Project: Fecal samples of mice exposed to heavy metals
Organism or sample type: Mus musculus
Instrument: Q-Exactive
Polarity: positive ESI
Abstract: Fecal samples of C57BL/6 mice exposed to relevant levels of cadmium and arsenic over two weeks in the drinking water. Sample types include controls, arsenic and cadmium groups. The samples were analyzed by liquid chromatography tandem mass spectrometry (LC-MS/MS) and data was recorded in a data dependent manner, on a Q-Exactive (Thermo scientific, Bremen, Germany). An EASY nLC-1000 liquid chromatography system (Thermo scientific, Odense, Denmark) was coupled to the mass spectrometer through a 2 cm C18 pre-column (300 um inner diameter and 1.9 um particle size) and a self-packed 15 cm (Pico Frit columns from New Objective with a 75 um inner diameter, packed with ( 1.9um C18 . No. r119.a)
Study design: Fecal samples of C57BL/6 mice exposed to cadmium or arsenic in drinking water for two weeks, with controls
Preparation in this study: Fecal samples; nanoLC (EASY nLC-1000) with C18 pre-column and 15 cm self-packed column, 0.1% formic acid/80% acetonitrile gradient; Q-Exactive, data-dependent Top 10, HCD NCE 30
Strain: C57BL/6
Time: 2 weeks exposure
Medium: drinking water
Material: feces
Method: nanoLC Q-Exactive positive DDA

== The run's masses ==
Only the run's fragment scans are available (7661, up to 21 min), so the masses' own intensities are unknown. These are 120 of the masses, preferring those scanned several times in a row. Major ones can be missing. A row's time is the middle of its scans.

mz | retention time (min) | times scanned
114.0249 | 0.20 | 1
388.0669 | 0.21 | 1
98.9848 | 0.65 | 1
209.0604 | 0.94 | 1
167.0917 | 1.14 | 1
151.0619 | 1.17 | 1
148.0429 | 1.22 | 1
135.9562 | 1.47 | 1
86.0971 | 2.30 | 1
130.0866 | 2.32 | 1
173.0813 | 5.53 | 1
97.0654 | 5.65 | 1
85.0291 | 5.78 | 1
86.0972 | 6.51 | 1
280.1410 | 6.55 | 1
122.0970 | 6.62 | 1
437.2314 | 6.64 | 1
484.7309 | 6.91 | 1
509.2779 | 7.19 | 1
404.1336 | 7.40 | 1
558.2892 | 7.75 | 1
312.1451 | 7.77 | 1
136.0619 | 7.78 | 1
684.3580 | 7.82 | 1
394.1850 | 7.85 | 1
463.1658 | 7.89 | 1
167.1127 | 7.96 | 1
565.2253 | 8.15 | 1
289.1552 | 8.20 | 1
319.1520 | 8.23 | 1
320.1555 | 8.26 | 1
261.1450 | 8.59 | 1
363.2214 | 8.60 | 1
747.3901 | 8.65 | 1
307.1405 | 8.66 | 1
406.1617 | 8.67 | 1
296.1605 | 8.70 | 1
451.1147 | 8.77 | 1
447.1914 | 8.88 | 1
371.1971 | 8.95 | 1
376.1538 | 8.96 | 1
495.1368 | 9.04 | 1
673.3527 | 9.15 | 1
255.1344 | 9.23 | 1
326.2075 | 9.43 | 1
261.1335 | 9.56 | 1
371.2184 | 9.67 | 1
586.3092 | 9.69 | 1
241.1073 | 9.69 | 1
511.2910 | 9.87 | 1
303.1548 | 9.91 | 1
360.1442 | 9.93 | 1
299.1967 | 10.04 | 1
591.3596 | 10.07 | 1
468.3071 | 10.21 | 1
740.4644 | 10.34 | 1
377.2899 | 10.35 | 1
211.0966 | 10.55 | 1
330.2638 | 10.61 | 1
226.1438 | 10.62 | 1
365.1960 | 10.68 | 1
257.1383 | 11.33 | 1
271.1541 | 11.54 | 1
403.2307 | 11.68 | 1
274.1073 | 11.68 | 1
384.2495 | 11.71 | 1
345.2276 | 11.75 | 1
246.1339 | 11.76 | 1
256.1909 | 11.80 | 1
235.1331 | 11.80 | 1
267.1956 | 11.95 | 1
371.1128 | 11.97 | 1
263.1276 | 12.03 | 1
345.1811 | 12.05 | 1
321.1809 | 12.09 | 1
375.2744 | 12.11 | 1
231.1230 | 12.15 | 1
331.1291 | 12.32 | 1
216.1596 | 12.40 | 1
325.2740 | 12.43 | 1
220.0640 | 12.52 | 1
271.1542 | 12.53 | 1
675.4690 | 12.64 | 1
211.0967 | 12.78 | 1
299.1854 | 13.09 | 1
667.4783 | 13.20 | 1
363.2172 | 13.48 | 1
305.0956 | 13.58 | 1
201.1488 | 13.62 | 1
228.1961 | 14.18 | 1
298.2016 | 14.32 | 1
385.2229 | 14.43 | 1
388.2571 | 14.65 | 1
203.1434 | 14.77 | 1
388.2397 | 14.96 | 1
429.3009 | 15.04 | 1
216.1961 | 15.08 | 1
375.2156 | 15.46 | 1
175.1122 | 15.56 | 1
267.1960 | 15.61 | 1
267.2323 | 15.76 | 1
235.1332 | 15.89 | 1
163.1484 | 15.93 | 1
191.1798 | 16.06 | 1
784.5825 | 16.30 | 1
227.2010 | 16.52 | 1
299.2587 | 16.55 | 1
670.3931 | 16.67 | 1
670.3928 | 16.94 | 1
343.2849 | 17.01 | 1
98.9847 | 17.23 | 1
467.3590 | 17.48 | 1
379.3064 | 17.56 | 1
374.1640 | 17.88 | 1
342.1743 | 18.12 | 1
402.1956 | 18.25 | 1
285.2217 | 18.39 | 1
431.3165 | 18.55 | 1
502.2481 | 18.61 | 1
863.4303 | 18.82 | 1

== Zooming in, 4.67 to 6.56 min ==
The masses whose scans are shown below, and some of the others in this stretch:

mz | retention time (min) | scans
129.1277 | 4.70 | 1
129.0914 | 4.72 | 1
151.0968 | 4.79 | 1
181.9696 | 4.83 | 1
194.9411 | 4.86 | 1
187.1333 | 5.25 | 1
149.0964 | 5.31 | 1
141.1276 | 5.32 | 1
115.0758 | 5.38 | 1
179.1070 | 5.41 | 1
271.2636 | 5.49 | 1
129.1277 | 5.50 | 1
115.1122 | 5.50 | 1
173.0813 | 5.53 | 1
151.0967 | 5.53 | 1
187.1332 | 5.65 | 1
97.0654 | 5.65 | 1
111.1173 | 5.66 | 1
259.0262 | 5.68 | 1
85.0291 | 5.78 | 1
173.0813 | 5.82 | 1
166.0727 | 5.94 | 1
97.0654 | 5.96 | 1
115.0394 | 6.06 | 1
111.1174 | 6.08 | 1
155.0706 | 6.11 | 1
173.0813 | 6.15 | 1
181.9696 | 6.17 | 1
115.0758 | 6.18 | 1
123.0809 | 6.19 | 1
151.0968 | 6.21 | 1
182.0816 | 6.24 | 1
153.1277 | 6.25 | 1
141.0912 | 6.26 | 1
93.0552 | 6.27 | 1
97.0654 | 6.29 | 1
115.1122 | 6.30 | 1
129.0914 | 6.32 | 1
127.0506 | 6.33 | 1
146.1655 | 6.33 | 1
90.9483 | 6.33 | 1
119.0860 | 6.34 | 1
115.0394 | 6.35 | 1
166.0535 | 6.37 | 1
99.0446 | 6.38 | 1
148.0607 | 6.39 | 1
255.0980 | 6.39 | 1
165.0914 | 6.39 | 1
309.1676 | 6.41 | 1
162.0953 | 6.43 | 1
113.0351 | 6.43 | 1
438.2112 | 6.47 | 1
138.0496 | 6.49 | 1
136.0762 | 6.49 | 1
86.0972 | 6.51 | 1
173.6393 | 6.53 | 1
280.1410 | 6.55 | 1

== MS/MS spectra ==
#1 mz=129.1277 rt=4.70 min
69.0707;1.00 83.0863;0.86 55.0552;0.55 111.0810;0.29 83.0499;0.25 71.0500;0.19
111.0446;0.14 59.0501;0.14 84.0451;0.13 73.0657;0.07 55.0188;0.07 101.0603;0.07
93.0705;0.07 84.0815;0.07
Likely formula C8H16O ([M+H]+, ion C8H17O+). Estimated probability 0.96.
Structure candidates for C8H16O [M+H]+, most likely first: 1-Octen-3-ol, C=CC(O)CCCCC: 11%; 3,4-dimethylhexanal, CCC(C)C(C)CC=O: 3%; other: 86%
Annotated peaks: 83.0863 C6H11+; 73.0657 C4H9O+; 71.0500 C4H7O+; 69.0707 C5H9+; 59.0501 C3H7O+; 55.0552 C4H7+

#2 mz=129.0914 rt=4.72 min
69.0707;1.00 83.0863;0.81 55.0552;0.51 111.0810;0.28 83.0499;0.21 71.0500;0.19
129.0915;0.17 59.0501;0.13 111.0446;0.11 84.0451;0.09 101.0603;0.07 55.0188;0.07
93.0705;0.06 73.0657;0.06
Likely formula C7H12O2 ([M+H]+, ion C7H13O2+). Estimated probability 0.90.
Annotated peaks: 129.0915 precursor; 111.0810 C7H11O+; 101.0603 C5H9O2+; 93.0705 C7H9+; 83.0863 C6H11+; 83.0499 C5H7O+; 73.0657 C4H9O+; 71.0500 C4H7O+; 69.0707 C5H9+; 59.0501 C3H7O+; 55.0552 C4H7+; 55.0188 C3H3O+

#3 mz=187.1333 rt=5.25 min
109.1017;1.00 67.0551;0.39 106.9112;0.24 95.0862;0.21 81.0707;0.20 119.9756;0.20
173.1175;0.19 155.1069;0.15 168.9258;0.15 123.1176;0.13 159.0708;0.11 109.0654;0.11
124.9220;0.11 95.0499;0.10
Likely formula C10H18O3 ([M+H]+, ion C10H19O3+). Estimated probability 0.98.
Annotated peaks: 173.1175 C9H17O3+; 155.1069 C9H15O2+; 123.1176 C9H15+; 109.1017 C8H13+; 109.0654 C7H9O+; 95.0862 C7H11+; 95.0499 C6H7O+; 81.0707 C6H9+; 67.0551 C5H7+

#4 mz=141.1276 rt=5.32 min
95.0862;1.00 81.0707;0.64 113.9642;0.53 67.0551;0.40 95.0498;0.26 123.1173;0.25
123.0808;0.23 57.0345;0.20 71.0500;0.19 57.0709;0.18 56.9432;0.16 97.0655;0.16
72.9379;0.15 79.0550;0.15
Likely formula C9H16O ([M+H]+, ion C9H17O+). Estimated probability 0.98.
Annotated peaks: 123.1173 C9H15+; 97.0655 C6H9O+; 95.0862 C7H11+; 81.0707 C6H9+; 79.0550 C6H7+; 71.0500 C4H7O+; 67.0551 C5H7+; 57.0709 C4H9+; 57.0345 C3H5O+

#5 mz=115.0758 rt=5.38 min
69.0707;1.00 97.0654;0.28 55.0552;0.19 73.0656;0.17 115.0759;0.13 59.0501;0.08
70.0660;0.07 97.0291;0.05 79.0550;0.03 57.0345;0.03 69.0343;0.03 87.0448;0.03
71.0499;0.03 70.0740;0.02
Likely formula C6H10O2 ([M+H]+, ion C6H11O2+). Estimated probability 0.99.
Annotated peaks: 115.0759 precursor; 97.0654 C6H9O+; 73.0656 C4H9O+; 69.0707 C5H9+; 59.0501 C3H7O+; 55.0552 C4H7+

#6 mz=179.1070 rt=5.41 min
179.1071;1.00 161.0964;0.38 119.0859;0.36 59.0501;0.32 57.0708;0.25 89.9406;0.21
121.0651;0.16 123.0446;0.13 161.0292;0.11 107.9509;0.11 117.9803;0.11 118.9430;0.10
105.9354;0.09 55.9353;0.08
Likely formula C11H14O2 ([M+H]+, ion C11H15O2+). Estimated probability 0.94.
Structure candidates for C11H14O2 [M+H]+, most likely first: 4-tert-Butylbenzoic acid, CC(C)(C)c1ccc(C(=O)O)cc1: 10%; 1-[4-(2-hydroxypropan-2-yl)phenyl]ethanone, CC(=O)c1ccc(C(C)(C)O)cc1: 3%; 2-tert-butylbenzoic acid, CC(C)(C)c1ccccc1C(=O)O: 3%; other: 84%
Annotated peaks: 179.1071 precursor; 161.0964 C11H13O+; 123.0446 C7H7O2+; 121.0651 C8H9O+; 119.0859 C9H11+; 59.0501 C3H7O+; 57.0708 C4H9+

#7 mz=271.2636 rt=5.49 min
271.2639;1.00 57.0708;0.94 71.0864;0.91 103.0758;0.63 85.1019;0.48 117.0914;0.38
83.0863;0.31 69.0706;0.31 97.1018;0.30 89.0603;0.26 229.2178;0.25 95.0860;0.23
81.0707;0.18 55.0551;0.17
Likely formula C17H34O2 ([M+H]+, ion C17H35O2+). Estimated probability 0.97. Likely class: Fatty Acyls.
Structure candidates for C17H34O2 [M+H]+, most likely first: Methyl hexadecanoate, CCCCCCCCCCCCCCCC(=O)OC: 37%; other: 63%
Annotated peaks: 271.2639 precursor; 229.2178 C14H29O2+; 117.0914 C6H13O2+; 103.0758 C5H11O2+; 97.1018 C7H13+; 95.0860 C7H11+; 85.1019 C6H13+; 83.0863 C6H11+; 81.0707 C6H9+; 71.0864 C5H11+; 69.0706 C5H9+; 57.0708 C4H9+; 55.0551 C4H7+

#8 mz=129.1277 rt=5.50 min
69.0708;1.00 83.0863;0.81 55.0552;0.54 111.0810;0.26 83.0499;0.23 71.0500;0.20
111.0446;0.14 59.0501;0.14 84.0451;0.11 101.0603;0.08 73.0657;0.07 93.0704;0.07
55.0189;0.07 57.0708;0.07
Likely formula C8H16O ([M+H]+, ion C8H17O+). Estimated probability 0.96.
Structure candidates for C8H16O [M+H]+, most likely first: 1-Octen-3-ol, C=CC(O)CCCCC: 11%; 3,4-dimethylhexanal, CCC(C)C(C)CC=O: 3%; other: 86%
Annotated peaks: 83.0863 C6H11+; 73.0657 C4H9O+; 71.0500 C4H7O+; 69.0708 C5H9+; 59.0501 C3H7O+; 57.0708 C4H9+; 55.0552 C4H7+

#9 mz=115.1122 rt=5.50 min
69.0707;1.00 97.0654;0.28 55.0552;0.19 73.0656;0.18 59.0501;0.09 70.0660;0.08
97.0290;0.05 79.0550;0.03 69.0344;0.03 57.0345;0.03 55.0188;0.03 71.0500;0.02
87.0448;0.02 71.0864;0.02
Likely formula C7H14O ([M+H]+, ion C7H15O+). Estimated probability 0.94. Likely class: Organooxygen compounds.
Annotated peaks: 73.0656 C4H9O+; 69.0707 C5H9+; 59.0501 C3H7O+; 55.0552 C4H7+

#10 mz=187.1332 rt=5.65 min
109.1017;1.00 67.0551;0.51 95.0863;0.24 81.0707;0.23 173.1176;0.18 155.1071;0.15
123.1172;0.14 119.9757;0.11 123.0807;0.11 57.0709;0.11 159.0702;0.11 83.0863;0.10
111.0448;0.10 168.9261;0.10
The ion is C10H19O3+. Estimated probability 1.00.
Annotated peaks: 173.1176 C9H17O3+; 155.1071 C9H15O2+; 123.1172 C9H15+; 123.0807 C8H11O+; 109.1017 C8H13+; 95.0863 C7H11+; 83.0863 C6H11+; 81.0707 C6H9+; 67.0551 C5H7+; 57.0709 C4H9+

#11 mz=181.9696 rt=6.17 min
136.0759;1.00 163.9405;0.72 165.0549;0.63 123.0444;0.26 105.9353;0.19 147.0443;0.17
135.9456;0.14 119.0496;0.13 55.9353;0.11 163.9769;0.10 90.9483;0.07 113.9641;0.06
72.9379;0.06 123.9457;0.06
Reads as inorganic or metal-containing ion. Estimated probability 0.80.

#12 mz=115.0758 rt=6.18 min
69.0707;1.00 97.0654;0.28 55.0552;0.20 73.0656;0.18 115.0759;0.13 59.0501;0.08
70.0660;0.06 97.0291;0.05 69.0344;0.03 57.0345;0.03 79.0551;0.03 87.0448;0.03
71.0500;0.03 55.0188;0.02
Likely formula C6H10O2 ([M+H]+, ion C6H11O2+). Estimated probability 0.99.
Annotated peaks: 115.0759 precursor; 97.0654 C6H9O+; 73.0656 C4H9O+; 69.0707 C5H9+; 59.0501 C3H7O+; 55.0552 C4H7+

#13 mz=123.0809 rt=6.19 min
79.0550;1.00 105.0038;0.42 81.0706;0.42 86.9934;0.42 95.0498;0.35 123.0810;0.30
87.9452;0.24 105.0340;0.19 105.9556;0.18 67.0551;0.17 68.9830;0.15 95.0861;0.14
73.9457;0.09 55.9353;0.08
Likely formula C8H10O ([M+H]+, ion C8H11O+). Estimated probability 0.98.
Annotated peaks: 123.0810 precursor; 95.0861 C7H11+; 95.0498 C6H7O+; 81.0706 C6H9+; 79.0550 C6H7+; 67.0551 C5H7+

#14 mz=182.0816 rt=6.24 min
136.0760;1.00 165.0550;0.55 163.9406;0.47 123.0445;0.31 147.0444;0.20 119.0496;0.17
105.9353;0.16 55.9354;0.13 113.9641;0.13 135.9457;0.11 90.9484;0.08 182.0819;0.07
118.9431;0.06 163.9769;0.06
Likely Tyrosine, NC(Cc1ccc(O)cc1)C(=O)O (C9H11NO3, [M+H]+). Estimated probability 0.77.
Structure candidates for C9H11NO3 [M+H]+, most likely first: Tyrosine, NC(Cc1ccc(O)cc1)C(=O)O: 77%; other: 23%
Annotated peaks: 182.0819 precursor; 165.0550 C9H9O3+; 147.0444 C9H7O2+; 136.0760 C8H10NO+ tyrosine immonium; 123.0445 C7H7O2+; 119.0496 C8H7O+

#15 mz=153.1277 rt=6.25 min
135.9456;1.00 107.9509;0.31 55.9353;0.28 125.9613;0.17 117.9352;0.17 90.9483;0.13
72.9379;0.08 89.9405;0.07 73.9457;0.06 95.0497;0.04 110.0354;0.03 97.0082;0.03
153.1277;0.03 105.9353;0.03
The ion is C10H17O+. This ion alone may not settle the call. Some main peaks are unassigned, so the spectrum may be mixed.

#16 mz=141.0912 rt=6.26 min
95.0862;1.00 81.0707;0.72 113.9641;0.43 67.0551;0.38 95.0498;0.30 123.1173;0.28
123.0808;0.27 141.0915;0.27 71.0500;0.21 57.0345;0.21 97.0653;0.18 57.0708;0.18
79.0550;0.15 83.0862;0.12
Likely formula C8H12O2 ([M+H]+, ion C8H13O2+). Estimated probability 0.86.
Annotated peaks: 141.0915 precursor; 123.0808 C8H11O+; 97.0653 C6H9O+; 95.0862 C7H11+; 95.0498 C6H7O+; 83.0862 C6H11+; 81.0707 C6H9+; 79.0550 C6H7+; 71.0500 C4H7O+; 67.0551 C5H7+; 57.0708 C4H9+; 57.0345 C3H5O+

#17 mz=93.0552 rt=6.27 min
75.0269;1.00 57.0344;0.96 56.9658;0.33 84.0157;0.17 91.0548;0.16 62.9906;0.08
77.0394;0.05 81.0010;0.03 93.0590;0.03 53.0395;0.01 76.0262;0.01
Tentative composition C3H9O3+. The call may need more than this one scan.

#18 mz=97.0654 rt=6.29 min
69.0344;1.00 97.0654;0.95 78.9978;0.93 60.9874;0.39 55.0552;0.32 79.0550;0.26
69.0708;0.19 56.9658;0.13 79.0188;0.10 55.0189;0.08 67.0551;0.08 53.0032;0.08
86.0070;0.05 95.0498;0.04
The ion is C6H9O+. Estimated probability 1.00.
Annotated peaks: 97.0654 precursor; 79.0550 C6H7+; 69.0708 C5H9+; 69.0344 C4H5O+; 67.0551 C5H7+; 55.0552 C4H7+; 55.0189 C3H3O+; 53.0032 C3HO+

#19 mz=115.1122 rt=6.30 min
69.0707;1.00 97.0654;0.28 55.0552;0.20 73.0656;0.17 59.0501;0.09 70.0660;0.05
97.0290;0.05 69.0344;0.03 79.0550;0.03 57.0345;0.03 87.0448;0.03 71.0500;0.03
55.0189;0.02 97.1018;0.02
Likely formula C7H14O ([M+H]+, ion C7H15O+). Estimated probability 0.94.
Annotated peaks: 73.0656 C4H9O+; 69.0707 C5H9+; 59.0501 C3H7O+; 55.0552 C4H7+

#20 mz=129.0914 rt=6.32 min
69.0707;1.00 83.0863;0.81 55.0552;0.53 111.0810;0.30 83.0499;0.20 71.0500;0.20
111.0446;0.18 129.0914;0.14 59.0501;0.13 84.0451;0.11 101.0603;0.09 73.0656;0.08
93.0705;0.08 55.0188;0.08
Likely formula C7H12O2 ([M+H]+, ion C7H13O2+). Estimated probability 0.90.
Annotated peaks: 129.0914 precursor; 111.0810 C7H11O+; 101.0603 C5H9O2+; 93.0705 C7H9+; 83.0863 C6H11+; 83.0499 C5H7O+; 73.0656 C4H9O+; 71.0500 C4H7O+; 69.0707 C5H9+; 59.0501 C3H7O+; 55.0552 C4H7+; 55.0188 C3H3O+

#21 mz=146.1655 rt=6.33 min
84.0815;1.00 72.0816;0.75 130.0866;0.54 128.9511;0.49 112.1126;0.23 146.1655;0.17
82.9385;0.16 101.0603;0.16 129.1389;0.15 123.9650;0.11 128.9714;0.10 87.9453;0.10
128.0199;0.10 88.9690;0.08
The ion is C7H20N3+. Some main peaks are unassigned, so the spectrum may be mixed.

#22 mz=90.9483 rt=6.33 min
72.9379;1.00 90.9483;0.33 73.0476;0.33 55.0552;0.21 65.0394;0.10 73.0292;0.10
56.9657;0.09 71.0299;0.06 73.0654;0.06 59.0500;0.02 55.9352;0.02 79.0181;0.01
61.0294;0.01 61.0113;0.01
Losses from the precursor: H2O to 72.9379.

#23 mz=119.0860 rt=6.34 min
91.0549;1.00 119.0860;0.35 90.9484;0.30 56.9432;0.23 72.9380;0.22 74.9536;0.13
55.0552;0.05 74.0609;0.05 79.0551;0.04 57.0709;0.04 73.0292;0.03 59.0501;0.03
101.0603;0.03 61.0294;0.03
The ion is C9H11+. May be an in-source fragment. Estimated probability 0.98.
Annotated peaks: 119.0860 precursor; 91.0549 C7H7+; 55.0552 C4H7+

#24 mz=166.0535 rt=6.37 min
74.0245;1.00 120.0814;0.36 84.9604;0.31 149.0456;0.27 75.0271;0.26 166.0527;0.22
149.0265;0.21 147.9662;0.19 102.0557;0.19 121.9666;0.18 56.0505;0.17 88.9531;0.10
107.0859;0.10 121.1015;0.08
Likely Methionine sulfoxide, C[S+]([O-])CCC(N)C(=O)O or a close isomer (C5H11NO3S, [M+H]+). Estimated probability 0.77.
Structure candidates for C5H11NO3S [M+H]+, most likely first: Methionine sulfoxide, C[S+]([O-])CCC(N)C(=O)O: 23%; other: 77%
Annotated peaks: 166.0527 precursor; 149.0265 C5H9O3S+; 102.0557 C4H8NO2+; 74.0245 C2H4NO2+; 56.0505 C3H6N+

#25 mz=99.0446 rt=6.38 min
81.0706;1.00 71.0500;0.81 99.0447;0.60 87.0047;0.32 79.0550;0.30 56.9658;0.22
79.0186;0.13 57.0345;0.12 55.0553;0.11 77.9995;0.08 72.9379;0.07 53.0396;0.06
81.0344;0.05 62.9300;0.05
Tentative composition C5H7O2+.

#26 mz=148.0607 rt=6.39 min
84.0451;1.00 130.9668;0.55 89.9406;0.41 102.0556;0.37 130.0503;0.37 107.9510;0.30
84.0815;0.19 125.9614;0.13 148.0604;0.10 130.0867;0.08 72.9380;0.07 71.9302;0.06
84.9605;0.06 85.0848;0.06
Likely glutamic acid, NC(CCC(=O)O)C(=O)O (C5H9NO4, [M+H]+). Estimated probability 0.74. Likely class: Carboxylic acids and derivatives.
Structure candidates for C5H9NO4 [M+H]+, most likely first: glutamic acid, NC(CCC(=O)O)C(=O)O: 74%; other: 26%
Annotated peaks: 148.0604 precursor; 130.0503 C5H8NO3+; 102.0556 C4H8NO2+; 84.0451 C4H6NO+

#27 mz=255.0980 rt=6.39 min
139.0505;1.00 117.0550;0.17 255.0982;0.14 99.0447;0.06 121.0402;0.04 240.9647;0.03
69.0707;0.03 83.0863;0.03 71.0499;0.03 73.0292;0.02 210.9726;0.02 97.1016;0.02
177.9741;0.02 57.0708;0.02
The ion is C11H15N2O5+. Estimated probability 0.99.
Annotated peaks: 255.0982 precursor; 139.0505 C6H7N2O2+; 121.0402 C6H5N2O+; 117.0550 C5H9O3+; 99.0447 C5H7O2+

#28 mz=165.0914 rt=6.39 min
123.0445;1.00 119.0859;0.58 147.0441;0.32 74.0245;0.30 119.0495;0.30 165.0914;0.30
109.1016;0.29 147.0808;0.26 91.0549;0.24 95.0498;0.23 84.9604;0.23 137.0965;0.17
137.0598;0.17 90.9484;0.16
Losses from the precursor: H2O to 147.0808, C3H6 to 123.0445, CH2O2 to 119.0859, C2H6O to 119.0495. Low-mass fragments fit 119.0859 C9H11+, 109.1016 C8H13+, 95.0498 C6H7O+, 91.0549 C7H7+.

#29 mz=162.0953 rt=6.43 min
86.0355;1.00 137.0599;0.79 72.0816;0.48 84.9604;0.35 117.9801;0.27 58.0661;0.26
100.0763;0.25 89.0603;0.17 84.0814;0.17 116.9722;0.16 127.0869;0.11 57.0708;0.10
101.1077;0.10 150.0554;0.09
Low-mass fragments fit 101.1077 C5H13N2+, 100.0763 C5H10NO+, 84.0814 C5H10N+, 72.0816 C4H10N+, 58.0661 C3H8N+, 57.0708 C4H9+.

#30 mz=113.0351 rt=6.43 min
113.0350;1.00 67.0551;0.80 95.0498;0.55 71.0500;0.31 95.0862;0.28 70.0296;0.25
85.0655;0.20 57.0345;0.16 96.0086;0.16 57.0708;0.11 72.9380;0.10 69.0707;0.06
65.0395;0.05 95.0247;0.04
The ion is C4H5N2O2+. This scan alone may not settle the call. Some main peaks are unassigned, so the spectrum may be mixed.

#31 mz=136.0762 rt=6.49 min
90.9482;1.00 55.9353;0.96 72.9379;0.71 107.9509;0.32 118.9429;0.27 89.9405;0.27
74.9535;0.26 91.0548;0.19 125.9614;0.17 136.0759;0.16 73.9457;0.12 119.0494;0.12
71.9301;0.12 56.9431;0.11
The ion is C8H10NO+. May be an in-source fragment. Some main peaks are unassigned, so the spectrum may be mixed.

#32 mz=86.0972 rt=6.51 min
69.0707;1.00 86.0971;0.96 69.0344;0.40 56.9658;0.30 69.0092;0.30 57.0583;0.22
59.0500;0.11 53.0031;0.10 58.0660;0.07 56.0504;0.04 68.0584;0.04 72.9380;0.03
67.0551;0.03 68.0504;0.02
Likely formula C5H11N ([M+H]+, ion C5H12N+). Estimated probability 0.80.
Structure candidates for C5H11N [M+H]+, most likely first: Piperidine, C1CCNCC1: 16%; pentan-2-imine, CCCC(C)=N: 4%; 2-Methylpyrrolidine, CC1CCCN1: 3%; other: 77%
Annotated peaks: 86.0971 precursor; 69.0707 C5H9+; 58.0660 C3H8N+

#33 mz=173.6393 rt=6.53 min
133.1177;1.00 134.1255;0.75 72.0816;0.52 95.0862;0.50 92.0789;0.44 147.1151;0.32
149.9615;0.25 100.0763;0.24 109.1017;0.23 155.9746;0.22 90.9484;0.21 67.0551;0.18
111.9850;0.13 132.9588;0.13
No annotation.

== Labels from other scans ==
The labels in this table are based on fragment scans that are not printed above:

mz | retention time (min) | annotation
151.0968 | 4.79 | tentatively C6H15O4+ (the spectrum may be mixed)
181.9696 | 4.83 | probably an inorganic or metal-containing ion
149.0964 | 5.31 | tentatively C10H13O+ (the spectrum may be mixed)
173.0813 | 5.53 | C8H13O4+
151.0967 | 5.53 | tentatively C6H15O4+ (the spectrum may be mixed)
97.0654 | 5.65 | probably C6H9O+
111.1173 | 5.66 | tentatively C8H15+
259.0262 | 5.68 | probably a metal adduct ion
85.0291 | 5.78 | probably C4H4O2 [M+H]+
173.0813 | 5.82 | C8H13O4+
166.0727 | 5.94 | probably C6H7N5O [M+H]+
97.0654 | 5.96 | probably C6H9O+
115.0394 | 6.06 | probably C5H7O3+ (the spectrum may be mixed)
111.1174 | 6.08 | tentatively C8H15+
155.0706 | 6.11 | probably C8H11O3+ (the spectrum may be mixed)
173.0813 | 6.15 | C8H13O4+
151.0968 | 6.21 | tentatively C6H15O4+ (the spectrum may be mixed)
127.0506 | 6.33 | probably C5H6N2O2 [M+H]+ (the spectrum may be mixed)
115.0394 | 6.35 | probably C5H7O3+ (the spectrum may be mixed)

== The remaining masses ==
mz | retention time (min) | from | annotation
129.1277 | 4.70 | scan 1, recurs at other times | probably C8H16O [M+H]+ (perhaps background, or a peak's tail)
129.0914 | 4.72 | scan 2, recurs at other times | probably C7H12O2 [M+H]+ (perhaps background, or a peak's tail)
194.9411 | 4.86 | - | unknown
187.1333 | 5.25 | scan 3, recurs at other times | probably C10H18O3 [M+H]+ (perhaps background, or a peak's tail)
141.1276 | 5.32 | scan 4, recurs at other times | probably C9H16O [M+H]+ (perhaps background, or a peak's tail)
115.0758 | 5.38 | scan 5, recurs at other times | probably C6H10O2 [M+H]+ (perhaps background, or a peak's tail)
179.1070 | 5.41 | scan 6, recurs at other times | probably C11H14O2 [M+H]+ (perhaps background, or a peak's tail)
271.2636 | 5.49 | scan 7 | probably C17H34O2 [M+H]+
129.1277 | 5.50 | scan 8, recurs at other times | probably C8H16O [M+H]+ (perhaps background, or a peak's tail)
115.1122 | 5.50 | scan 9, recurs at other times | probably C7H14O [M+H]+ (perhaps background, or a peak's tail)
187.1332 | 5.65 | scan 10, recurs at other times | C10H19O3+ (perhaps background, or a peak's tail)
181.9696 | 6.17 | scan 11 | probably an inorganic or metal-containing ion
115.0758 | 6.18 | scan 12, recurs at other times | probably C6H10O2 [M+H]+ (perhaps background, or a peak's tail)
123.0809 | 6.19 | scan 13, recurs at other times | probably C8H10O [M+H]+ (perhaps background, or a peak's tail)
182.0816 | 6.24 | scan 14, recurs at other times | likely Tyrosine, C9H11NO3 [M+H]+ (perhaps background, or a peak's tail)
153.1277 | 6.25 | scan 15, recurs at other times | probably C10H17O+ (the spectrum may be mixed) (perhaps background, or a peak's tail)
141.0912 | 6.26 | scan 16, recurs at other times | probably C8H12O2 [M+H]+ (perhaps background, or a peak's tail)
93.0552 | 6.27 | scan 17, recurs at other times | tentatively C3H9O3+ (perhaps background, or a peak's tail)
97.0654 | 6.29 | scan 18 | C6H9O+
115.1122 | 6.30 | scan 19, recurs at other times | probably C7H14O [M+H]+ (perhaps background, or a peak's tail)
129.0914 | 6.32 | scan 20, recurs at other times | probably C7H12O2 [M+H]+ (perhaps background, or a peak's tail)
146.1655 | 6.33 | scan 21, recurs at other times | probably C7H20N3+ (the spectrum may be mixed) (perhaps background, or a peak's tail)
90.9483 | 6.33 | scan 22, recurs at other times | unknown (perhaps background, or a peak's tail)
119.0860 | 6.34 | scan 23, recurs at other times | probably C9H11+ (perhaps background, or a peak's tail)
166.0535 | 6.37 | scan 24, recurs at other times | likely Methionine sulfoxide or an isomer, C5H11NO3S [M+H]+ (perhaps background, or a peak's tail)
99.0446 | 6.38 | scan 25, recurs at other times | tentatively C5H7O2+ (perhaps background, or a peak's tail)
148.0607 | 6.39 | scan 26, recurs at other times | likely glutamic acid, C5H9NO4 [M+H]+ (perhaps background, or a peak's tail)
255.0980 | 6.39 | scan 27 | C11H15N2O5+
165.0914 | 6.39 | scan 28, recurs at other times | unknown (perhaps background, or a peak's tail)
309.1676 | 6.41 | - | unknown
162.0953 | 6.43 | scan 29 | unknown
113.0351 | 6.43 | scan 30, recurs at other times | probably C4H5N2O2+ (the spectrum may be mixed) (perhaps background, or a peak's tail)
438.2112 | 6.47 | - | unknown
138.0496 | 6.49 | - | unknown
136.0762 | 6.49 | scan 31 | probably C8H10NO+ (the spectrum may be mixed)
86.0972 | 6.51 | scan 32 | probably C5H11N [M+H]+
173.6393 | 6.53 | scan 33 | unknown
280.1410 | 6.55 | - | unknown